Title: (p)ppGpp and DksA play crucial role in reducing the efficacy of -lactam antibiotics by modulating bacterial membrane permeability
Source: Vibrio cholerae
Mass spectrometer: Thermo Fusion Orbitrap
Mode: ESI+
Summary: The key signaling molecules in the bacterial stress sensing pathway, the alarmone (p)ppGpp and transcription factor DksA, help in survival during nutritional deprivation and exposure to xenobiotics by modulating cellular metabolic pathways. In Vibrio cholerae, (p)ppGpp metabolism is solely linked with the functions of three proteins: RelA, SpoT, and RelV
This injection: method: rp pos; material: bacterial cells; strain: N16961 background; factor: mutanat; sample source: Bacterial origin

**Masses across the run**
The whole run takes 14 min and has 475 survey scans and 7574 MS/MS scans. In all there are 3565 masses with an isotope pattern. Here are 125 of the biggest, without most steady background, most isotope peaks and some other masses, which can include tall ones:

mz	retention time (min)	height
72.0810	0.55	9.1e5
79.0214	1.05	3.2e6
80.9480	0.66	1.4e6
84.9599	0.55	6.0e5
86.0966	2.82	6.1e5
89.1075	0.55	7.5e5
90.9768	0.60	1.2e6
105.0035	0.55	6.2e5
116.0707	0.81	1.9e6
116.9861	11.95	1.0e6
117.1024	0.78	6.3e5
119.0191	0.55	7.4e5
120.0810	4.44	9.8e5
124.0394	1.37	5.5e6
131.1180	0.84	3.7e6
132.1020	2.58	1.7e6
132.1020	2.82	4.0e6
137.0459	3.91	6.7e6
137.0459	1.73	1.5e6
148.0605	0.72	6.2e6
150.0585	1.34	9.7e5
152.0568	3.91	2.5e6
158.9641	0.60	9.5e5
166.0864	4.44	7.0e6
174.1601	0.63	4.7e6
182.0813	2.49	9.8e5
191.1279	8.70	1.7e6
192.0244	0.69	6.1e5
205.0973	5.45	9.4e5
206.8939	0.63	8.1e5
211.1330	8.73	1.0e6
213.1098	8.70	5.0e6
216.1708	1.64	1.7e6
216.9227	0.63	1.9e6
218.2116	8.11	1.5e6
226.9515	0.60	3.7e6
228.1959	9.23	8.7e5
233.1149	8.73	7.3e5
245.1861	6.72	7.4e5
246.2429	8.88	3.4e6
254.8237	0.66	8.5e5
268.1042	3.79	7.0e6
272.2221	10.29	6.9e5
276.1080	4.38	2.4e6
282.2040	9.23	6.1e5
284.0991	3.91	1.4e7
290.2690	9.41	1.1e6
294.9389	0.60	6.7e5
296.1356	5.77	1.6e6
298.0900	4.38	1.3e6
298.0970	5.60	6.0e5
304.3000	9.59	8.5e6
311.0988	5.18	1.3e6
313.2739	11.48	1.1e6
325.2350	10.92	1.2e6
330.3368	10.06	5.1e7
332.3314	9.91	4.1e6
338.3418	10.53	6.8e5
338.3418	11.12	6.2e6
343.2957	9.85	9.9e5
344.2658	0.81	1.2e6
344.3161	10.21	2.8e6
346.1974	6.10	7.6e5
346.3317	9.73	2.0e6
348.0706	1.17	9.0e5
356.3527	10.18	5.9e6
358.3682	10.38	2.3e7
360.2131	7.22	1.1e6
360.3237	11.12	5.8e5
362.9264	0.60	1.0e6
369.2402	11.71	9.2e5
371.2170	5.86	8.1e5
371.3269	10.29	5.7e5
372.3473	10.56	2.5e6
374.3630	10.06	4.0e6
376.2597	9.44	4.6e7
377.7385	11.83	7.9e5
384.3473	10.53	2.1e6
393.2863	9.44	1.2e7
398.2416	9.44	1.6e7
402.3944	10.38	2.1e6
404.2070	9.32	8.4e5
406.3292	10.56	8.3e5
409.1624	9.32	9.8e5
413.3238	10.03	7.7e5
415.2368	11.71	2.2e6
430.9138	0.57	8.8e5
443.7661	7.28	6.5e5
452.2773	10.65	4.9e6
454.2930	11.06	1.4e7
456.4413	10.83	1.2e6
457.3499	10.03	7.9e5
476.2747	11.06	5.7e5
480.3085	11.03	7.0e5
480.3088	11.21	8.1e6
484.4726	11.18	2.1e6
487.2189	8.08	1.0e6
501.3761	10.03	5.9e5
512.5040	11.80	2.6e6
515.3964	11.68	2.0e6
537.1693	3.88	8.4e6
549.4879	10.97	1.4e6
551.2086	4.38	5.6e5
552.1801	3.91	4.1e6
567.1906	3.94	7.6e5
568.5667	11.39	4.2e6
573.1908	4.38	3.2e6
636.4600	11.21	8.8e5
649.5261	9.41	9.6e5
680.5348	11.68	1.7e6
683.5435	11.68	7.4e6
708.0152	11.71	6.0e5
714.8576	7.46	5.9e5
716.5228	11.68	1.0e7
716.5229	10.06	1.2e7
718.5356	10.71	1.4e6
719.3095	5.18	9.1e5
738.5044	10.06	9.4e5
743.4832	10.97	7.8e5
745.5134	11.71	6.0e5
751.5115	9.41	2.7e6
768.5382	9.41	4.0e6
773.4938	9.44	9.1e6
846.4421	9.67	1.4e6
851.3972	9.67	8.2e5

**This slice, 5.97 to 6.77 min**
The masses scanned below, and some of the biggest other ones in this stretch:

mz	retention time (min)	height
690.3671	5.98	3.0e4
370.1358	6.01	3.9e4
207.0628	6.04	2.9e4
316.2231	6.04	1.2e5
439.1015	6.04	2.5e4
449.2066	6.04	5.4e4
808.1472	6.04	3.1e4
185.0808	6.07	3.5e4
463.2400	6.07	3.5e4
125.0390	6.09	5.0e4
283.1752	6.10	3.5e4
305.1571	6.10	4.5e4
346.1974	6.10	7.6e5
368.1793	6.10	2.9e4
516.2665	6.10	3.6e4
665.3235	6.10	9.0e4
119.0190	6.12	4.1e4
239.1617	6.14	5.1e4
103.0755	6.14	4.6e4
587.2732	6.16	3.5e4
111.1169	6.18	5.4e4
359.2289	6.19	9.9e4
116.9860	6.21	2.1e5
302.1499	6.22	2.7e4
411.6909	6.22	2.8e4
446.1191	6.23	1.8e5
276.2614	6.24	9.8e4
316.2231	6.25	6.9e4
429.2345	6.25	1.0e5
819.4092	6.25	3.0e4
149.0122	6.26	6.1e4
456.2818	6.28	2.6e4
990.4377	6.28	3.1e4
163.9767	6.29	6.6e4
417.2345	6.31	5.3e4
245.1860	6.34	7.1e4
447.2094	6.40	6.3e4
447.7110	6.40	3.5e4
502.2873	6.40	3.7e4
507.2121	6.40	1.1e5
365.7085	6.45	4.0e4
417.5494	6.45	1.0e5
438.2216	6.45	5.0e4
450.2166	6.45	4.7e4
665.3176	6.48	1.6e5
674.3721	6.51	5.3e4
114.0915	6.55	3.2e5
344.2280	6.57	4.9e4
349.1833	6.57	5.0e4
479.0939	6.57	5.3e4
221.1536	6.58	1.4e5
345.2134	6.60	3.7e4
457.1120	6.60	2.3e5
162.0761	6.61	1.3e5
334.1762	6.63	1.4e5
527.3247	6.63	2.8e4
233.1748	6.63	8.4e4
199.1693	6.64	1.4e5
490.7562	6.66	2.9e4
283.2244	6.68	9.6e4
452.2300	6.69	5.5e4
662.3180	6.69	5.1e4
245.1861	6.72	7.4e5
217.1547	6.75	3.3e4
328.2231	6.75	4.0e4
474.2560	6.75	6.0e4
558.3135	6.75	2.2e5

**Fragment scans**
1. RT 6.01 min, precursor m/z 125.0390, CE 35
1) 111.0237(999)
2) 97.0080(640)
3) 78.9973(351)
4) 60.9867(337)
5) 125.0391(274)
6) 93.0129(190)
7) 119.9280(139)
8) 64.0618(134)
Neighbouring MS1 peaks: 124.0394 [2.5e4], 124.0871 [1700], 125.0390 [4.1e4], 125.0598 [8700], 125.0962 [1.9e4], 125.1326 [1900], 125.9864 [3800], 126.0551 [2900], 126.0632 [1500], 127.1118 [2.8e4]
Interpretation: Likely aluminium adduct ion: AlC2H10O4+. Estimated probability 0.86.

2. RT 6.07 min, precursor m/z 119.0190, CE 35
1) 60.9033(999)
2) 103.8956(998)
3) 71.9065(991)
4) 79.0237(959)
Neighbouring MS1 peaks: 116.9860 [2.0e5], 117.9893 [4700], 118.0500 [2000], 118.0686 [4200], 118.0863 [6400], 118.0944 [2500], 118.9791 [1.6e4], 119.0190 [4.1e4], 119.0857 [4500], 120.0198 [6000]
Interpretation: Reads as inorganic or metal-containing ion. Estimated probability 0.65.

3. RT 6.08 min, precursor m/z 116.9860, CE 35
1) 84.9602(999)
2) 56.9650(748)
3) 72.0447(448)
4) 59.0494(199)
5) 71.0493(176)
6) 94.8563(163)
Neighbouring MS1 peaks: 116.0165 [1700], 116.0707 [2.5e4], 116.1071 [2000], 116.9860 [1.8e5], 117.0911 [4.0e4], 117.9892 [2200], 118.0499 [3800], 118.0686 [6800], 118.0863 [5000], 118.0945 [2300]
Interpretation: Reads as inorganic or metal-containing ion. This scan alone may not settle the call. Estimated probability 0.78.

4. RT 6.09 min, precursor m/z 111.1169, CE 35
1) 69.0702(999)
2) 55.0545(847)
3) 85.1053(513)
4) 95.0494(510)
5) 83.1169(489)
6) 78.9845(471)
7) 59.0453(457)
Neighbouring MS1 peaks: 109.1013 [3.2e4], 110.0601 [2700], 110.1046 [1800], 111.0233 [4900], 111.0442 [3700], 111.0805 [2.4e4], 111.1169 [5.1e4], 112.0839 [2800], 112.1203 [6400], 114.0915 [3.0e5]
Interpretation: The ion is C8H15+. This scan alone may not settle the call.

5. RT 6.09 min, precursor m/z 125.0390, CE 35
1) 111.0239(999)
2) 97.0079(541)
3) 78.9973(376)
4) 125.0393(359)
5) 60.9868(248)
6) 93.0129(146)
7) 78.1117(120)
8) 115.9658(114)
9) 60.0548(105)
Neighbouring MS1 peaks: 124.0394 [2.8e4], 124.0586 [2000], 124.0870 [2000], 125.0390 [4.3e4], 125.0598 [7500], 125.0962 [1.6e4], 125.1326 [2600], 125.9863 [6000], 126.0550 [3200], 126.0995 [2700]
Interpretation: Likely aluminium adduct ion: AlC2H10O4+. Estimated probability 0.86.

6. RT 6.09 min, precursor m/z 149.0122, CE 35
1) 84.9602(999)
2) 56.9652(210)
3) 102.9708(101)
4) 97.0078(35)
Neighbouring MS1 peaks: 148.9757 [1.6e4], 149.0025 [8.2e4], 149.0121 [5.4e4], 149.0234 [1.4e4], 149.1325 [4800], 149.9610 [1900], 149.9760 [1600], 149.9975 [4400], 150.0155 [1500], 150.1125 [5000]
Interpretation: Likely calcium adduct ion: CaC3H9O4+. Estimated probability 0.96. The spectrum may be mixed.

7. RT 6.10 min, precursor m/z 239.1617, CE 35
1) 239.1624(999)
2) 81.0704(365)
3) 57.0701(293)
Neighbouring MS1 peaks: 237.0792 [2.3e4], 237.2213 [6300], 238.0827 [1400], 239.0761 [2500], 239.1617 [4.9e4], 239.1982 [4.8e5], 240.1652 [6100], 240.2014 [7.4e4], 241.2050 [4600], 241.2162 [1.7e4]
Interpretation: Reads as siloxane background ion. This scan alone may not settle the call. Estimated probability 0.93. The spectrum may be mixed.

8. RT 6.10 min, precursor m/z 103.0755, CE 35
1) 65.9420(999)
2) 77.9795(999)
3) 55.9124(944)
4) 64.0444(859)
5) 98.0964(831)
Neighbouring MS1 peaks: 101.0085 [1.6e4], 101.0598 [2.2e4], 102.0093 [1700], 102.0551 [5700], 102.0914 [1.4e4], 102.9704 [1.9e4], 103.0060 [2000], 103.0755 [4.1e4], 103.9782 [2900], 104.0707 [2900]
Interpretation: Ion C5H11O2+, likely [M+H]+ of C5H10O2; structure open. Much of the strong signal is not assigned to this ion.

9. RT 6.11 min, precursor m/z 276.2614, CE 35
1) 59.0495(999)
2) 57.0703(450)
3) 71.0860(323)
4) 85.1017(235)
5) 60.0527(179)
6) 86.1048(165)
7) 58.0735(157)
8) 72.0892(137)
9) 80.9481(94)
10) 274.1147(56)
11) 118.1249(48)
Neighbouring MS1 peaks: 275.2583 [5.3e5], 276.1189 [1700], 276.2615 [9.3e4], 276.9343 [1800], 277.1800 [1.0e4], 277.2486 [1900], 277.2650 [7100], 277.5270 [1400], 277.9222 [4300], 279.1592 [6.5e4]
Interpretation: Ion C16H35O3+, likely [M+H]+ of C16H34O3; structure open. What was isolated is the M+1 isotope of that ion. Estimated probability 0.92.

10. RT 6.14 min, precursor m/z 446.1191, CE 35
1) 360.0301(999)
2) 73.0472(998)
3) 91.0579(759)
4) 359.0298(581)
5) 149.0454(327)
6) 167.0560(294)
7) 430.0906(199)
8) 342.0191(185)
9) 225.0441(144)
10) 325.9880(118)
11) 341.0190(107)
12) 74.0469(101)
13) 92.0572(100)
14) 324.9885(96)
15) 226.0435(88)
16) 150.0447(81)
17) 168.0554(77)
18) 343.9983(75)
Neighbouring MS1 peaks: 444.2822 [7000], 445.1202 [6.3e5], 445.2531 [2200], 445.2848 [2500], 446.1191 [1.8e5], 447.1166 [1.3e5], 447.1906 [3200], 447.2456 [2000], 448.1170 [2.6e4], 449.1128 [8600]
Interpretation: Reads as siloxane background ion. Estimated probability 0.95.

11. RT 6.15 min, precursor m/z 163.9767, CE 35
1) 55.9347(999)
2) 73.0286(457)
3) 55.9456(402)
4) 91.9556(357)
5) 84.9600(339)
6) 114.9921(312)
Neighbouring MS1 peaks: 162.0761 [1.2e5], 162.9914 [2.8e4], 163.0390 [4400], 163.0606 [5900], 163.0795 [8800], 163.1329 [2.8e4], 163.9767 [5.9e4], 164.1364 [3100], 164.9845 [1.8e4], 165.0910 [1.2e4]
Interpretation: Reads as inorganic or metal-containing ion. Estimated probability 0.80.

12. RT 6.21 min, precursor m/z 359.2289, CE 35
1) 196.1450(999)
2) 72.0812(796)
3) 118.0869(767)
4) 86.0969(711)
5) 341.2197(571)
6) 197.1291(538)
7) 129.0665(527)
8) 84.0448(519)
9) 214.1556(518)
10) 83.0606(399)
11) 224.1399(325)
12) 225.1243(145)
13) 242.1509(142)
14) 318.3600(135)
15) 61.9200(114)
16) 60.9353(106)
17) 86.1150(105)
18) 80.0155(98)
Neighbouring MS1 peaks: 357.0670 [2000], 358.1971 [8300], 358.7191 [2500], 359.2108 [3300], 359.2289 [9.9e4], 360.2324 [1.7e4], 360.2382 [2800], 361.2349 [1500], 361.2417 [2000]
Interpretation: Ion C16H31N4O5+, likely [M+H]+ of C16H30N4O5; structure open. Estimated probability 0.98.
Peak assignments:
  72.0812 C4H10N+
  83.0606 C4H7N2+
  84.0448 C4H6NO+
  86.0969 C5H12N+
  118.0869 C5H12NO2+
  129.0665 C5H9N2O2+
  196.1450 C10H18N3O+
  197.1291 C10H17N2O2+
  214.1556 C10H20N3O2+
  224.1399 C11H18N3O2+
  225.1243 C11H17N2O3+
  242.1509 C11H20N3O3+
  341.2197 C16H29N4O4+ loss of H2O

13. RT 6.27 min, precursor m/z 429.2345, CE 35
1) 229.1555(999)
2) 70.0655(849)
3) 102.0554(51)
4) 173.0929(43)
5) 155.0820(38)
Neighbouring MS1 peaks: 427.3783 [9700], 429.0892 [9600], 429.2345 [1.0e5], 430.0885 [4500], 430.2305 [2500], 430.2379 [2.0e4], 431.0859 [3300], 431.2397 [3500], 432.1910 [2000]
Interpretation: Ion C19H33N4O7+, likely [M+H]+ of C19H32N4O7; structure open. Estimated probability 0.97. Class: Polypeptides.
Peak assignments:
  70.0655 C4H8N+
  102.0554 C4H8NO2+
  173.0929 C7H13N2O3+
  229.1555 C11H21N2O3+

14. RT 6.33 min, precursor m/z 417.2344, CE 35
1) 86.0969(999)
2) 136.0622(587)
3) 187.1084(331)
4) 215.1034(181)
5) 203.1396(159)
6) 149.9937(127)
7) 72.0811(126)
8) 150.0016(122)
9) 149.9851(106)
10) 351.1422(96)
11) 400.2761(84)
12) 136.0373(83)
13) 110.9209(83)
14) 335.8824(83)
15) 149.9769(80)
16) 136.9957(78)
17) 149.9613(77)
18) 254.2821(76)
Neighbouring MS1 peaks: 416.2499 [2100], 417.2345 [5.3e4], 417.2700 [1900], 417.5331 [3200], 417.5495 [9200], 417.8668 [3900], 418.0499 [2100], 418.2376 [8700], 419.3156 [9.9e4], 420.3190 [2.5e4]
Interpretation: Fragments with one fitting formula: 136.0622 C5H6N5+, 86.0969 C5H12N+, 72.0811 C4H10N+. Possible markers: 136.0622 (protonated adenine), 86.0969 (leucine or isoleucine immonium).

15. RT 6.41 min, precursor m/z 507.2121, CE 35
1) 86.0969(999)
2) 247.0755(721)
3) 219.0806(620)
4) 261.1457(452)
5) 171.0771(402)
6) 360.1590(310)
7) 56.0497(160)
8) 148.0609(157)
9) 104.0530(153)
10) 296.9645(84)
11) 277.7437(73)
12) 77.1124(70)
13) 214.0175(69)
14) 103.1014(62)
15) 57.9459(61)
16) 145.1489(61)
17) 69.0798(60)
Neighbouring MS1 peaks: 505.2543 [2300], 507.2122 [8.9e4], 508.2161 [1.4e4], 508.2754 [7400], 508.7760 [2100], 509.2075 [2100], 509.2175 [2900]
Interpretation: Ion C20H35N4O9S+, likely [M+H]+ of C20H34N4O9S; structure open. Estimated probability 0.98. Class: Polypeptides.
Chance of each structure for C20H34N4O9S [M+H]+:
  CSCCC(NC(=O)C(N)CC(=O)O)C(=O)NC(CC(C)C)C(=O)NC(CCC(=O)O)C(=O)O (in silico), p=0.07
  CCC(C)C(NC(=O)C(CCSC)NC(=O)C(N)CC(=O)O)C(=O)NC(CCC(=O)O)C(=O)O (in silico), p=0.03
  none of these, p=0.90
Peak assignments:
  56.0497 C3H6N+
  86.0969 C5H12N+
  104.0530 C4H10NS+
  148.0609 C5H10NO4+
  171.0771 C7H11N2O3+
  214.0175 C8H8NO4S+
  261.1457 C11H21N2O5+

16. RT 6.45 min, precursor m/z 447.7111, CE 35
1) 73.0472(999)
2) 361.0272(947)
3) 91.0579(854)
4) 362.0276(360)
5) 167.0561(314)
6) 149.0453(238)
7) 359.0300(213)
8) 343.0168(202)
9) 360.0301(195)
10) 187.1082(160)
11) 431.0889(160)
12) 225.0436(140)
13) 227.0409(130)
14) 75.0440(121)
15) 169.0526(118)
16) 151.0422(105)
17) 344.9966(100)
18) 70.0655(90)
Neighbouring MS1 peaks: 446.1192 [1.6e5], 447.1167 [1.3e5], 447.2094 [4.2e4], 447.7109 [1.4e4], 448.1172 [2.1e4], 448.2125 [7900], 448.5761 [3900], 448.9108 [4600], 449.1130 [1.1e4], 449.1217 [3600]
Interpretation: Fragments with one fitting formula: 149.0453 C5H9O5+, 75.0440 C3H7O2+, 70.0655 C4H8N+. The spectrum may be mixed.

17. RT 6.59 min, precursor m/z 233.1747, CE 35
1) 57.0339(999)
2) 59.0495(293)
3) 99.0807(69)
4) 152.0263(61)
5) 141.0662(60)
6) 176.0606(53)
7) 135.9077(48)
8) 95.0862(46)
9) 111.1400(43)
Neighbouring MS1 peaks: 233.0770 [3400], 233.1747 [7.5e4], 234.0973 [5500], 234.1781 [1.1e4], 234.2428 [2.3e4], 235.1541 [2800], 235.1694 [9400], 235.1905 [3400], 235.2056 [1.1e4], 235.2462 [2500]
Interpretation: The ion is C12H25O4+. Estimated probability 0.98.
Chance of each structure:
  C=CCOCC(C)OCC(C)OCC(C)O as [M+H]+, p=0.05
  Tetrapropylene glycol, CC(O)COC(C)COC(C)COC(C)CO as [M+H-H2O]+, p=0.05
  none of these, p=0.90
Peak assignments:
  57.0339 C3H5O+
  59.0495 C3H7O+
  95.0862 C7H11+
  99.0807 C6H11O+

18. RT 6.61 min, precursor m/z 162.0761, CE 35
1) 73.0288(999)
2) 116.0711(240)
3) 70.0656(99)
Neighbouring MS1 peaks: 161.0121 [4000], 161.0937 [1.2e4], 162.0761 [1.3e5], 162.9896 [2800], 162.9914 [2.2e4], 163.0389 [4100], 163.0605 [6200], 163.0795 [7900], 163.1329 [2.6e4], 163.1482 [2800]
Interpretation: The ion is C6H12NO4+. Estimated probability 0.99.
Peak assignments:
  70.0656 C4H8N+ loss of C2H4O4
  73.0288 C3H5O2+ loss of C3H7NO2
  116.0711 C5H10NO2+ loss of CH2O2

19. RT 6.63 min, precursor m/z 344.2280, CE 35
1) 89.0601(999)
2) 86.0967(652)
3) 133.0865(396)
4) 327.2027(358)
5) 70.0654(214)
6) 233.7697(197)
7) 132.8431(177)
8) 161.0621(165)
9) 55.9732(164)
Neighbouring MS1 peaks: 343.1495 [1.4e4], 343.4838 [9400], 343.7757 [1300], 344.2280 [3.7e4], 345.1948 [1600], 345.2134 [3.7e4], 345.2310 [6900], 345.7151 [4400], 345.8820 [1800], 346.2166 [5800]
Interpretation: The ion is C14H34NO8+. Estimated probability 1.00. Class: Organooxygen compounds.
Peak assignments:
  89.0601 C4H9O2+
  133.0865 C6H13O3+
  327.2027 C14H31O8+ loss of NH3

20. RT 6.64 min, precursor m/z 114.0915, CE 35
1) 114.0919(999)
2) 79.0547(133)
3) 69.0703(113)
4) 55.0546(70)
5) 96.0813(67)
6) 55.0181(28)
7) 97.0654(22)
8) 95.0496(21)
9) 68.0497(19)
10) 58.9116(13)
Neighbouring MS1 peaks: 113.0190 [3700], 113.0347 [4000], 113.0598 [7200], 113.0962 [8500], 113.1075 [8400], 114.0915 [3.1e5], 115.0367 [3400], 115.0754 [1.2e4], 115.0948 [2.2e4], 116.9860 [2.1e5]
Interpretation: The ion is C6H12NO+. Estimated probability 1.00.
Peak assignments:
  55.0181 C3H3O+ loss of C3H9N
  55.0546 C4H7+ loss of C2H5NO
  68.0497 C4H6N+ loss of C2H6O
  69.0703 C5H9+ loss of CH3NO
  79.0547 C6H7+ loss of H2O + NH3
  96.0813 C6H10N+ loss of H2O
  97.0654 C6H9O+ loss of NH3
  114.0919 precursor

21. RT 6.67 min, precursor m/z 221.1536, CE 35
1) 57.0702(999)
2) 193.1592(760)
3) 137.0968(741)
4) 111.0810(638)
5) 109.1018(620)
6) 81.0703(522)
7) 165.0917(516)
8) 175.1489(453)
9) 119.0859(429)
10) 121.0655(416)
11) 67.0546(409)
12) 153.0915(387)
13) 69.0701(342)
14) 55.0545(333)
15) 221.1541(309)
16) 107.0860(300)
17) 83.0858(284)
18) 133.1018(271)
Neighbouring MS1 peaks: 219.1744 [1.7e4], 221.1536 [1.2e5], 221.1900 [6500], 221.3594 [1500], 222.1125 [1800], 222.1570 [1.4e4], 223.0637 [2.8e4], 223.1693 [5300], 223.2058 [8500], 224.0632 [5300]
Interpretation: The ion is C14H21O2+. Estimated probability 1.00.
Peak assignments:
  55.0545 C4H7+
  57.0702 C4H9+
  67.0546 C5H7+
  69.0701 C5H9+
  81.0703 C6H9+
  83.0858 C6H11+
  107.0860 C8H11+
  109.1018 C8H13+
  111.0810 C7H11O+
  119.0859 C9H11+
  121.0655 C8H9O+
  133.1018 C10H13+ loss of C4H8O2
  137.0968 C9H13O+ loss of C5H8O
  153.0915 C9H13O2+ loss of C5H8
  165.0917 C10H13O2+ loss of C4H8
  175.1489 C13H19+ loss of CH2O2
  193.1592 C13H21O+ loss of CO
  221.1541 precursor

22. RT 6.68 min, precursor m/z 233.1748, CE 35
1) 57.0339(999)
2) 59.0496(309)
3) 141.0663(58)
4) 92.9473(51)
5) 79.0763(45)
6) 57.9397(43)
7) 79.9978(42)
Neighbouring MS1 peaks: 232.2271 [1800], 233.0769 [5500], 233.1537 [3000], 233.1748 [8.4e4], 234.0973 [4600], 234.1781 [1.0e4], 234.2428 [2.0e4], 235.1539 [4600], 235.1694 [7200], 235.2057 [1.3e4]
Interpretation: The ion is C12H25O4+. Estimated probability 0.98.
Chance of each structure:
  C=CCOCC(C)OCC(C)OCC(C)O as [M+H]+, p=0.05
  Tetrapropylene glycol, CC(O)COC(C)COC(C)COC(C)CO as [M+H-H2O]+, p=0.05
  none of these, p=0.90
Peak assignments:
  57.0339 C3H5O+
  59.0496 C3H7O+

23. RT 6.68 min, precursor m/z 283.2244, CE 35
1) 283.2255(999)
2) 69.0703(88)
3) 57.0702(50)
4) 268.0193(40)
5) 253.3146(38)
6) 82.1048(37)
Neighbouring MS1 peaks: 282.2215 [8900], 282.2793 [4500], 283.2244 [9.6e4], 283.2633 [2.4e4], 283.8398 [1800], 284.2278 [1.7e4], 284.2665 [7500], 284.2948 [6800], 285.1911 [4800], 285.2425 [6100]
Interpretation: Ion C15H32NaO3+, likely [M+Na]+ of C15H32O3; structure open. Another ion of the same compound would help confirm this. Estimated probability 0.90.
Peak assignments:
  57.0702 C4H9+
  69.0703 C5H9+
  283.2255 precursor

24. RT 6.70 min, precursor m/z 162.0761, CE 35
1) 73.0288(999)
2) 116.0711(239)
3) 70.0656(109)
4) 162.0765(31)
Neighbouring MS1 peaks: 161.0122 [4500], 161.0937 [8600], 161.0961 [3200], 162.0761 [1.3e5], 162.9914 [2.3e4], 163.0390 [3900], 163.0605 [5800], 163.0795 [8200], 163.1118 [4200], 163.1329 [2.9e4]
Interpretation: The ion is C6H12NO4+. Estimated probability 0.99.
Peak assignments:
  70.0656 C4H8N+ loss of C2H4O4
  73.0288 C3H5O2+ loss of C3H7NO2
  116.0711 C5H10NO2+ loss of CH2O2
  162.0765 precursor

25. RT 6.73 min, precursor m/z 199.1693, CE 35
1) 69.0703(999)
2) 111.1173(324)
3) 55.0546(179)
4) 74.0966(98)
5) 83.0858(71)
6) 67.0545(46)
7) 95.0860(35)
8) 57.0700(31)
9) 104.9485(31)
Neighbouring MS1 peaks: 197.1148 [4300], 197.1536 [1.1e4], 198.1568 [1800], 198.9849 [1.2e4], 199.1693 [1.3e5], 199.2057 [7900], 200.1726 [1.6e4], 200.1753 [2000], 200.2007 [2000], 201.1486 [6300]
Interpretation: The ion is C12H23O2+. Estimated probability 1.00.
Peak assignments:
  55.0546 C4H7+
  67.0545 C5H7+
  69.0703 C5H9+
  83.0858 C6H11+
  111.1173 C8H15+ loss of C4H8O2

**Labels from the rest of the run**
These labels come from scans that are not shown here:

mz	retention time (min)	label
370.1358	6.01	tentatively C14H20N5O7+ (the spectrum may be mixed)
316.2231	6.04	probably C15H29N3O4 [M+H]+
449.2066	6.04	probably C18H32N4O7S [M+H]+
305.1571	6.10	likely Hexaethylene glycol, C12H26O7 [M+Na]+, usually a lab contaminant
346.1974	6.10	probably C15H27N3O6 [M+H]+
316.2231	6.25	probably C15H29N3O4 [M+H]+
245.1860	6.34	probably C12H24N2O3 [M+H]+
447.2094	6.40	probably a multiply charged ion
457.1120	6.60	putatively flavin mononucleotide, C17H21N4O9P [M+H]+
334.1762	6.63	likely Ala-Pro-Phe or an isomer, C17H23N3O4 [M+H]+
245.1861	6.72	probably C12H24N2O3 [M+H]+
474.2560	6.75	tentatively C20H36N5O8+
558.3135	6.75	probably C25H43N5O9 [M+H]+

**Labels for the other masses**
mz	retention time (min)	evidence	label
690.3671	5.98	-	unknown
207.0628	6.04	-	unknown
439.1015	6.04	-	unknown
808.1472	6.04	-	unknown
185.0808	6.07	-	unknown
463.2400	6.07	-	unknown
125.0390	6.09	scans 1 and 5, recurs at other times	probably an aluminium adduct ion (perhaps background, or a peak's tail)
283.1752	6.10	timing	probably [M+H]+ of the molecule that gives 305.1571 (likely Hexaethylene glycol), usually a lab contaminant
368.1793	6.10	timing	probably [M+Na]+ of the molecule that gives 346.1974 (C15H27N3O6)
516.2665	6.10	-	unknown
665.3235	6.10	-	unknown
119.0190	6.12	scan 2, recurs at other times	probably an inorganic or metal-containing ion (perhaps background, or a peak's tail)
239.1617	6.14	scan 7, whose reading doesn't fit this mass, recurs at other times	unknown (perhaps background, or a peak's tail)
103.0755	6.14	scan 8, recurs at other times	probably C5H10O2 [M+H]+ (the spectrum may be mixed) (perhaps background, or a peak's tail)
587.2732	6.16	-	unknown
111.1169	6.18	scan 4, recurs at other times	probably C8H15+ (perhaps background, or a peak's tail)
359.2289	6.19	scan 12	probably C16H30N4O5 [M+H]+
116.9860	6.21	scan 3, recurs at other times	probably an inorganic or metal-containing ion (perhaps background, or a peak's tail)
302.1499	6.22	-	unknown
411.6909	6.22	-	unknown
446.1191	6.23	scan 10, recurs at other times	probably a siloxane background ion (perhaps background, or a peak's tail)
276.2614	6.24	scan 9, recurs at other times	perhaps an isotope peak of C16H35O3+ (perhaps background, or a peak's tail)
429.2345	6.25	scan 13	probably C19H32N4O7 [M+H]+
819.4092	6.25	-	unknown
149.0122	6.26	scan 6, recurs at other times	probably a calcium adduct ion (perhaps background, or a peak's tail)
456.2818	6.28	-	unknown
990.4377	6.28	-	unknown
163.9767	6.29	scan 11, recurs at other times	probably an inorganic or metal-containing ion (perhaps background, or a peak's tail)
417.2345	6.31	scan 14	unknown
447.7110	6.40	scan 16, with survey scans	probably an isotope peak of 447.2094
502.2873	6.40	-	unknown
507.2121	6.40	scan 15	probably C20H34N4O9S [M+H]+
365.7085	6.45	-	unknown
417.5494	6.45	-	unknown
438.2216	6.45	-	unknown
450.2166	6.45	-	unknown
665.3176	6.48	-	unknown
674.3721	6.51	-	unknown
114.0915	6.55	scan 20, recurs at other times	C6H12NO+ (perhaps background, or a peak's tail)
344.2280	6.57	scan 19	C14H34NO8+, in a PEG-type series, so probably a contaminant
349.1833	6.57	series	probably an ethoxylated polymer, in a series with steps of C2H4O
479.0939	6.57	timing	probably [M+Na]+ of the molecule that gives 457.1120 (putatively flavin mononucleotide)
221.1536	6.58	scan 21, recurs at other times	C14H21O2+ (perhaps background, or a peak's tail)
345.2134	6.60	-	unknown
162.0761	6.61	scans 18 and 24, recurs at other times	C6H12NO4+ (perhaps background, or a peak's tail)
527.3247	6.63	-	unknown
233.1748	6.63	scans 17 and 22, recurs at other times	C12H25O4+ (perhaps background, or a peak's tail)
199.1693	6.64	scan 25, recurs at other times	C12H23O2+ (perhaps background, or a peak's tail)
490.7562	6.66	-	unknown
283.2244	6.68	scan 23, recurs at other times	probably C15H32O3 [M+Na]+ (perhaps background, or a peak's tail)
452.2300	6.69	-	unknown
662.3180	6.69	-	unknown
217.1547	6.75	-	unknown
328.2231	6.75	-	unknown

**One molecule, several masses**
- At 6.10 min, 2 masses probably come from one molecule, likely Hexaethylene glycol (C12H26O7), usually a lab contaminant: 305.1571 [M+Na]+ and 283.1752 [M+H]+.
- At 6.10 min, 2 masses probably come from one molecule, C15H27N3O6: 346.1974 [M+H]+ and 368.1793 [M+Na]+.
- At 6.60 min, 2 masses probably come from one molecule, putatively flavin mononucleotide (C17H21N4O9P): 457.1120 [M+H]+ and 479.0939 [M+Na]+.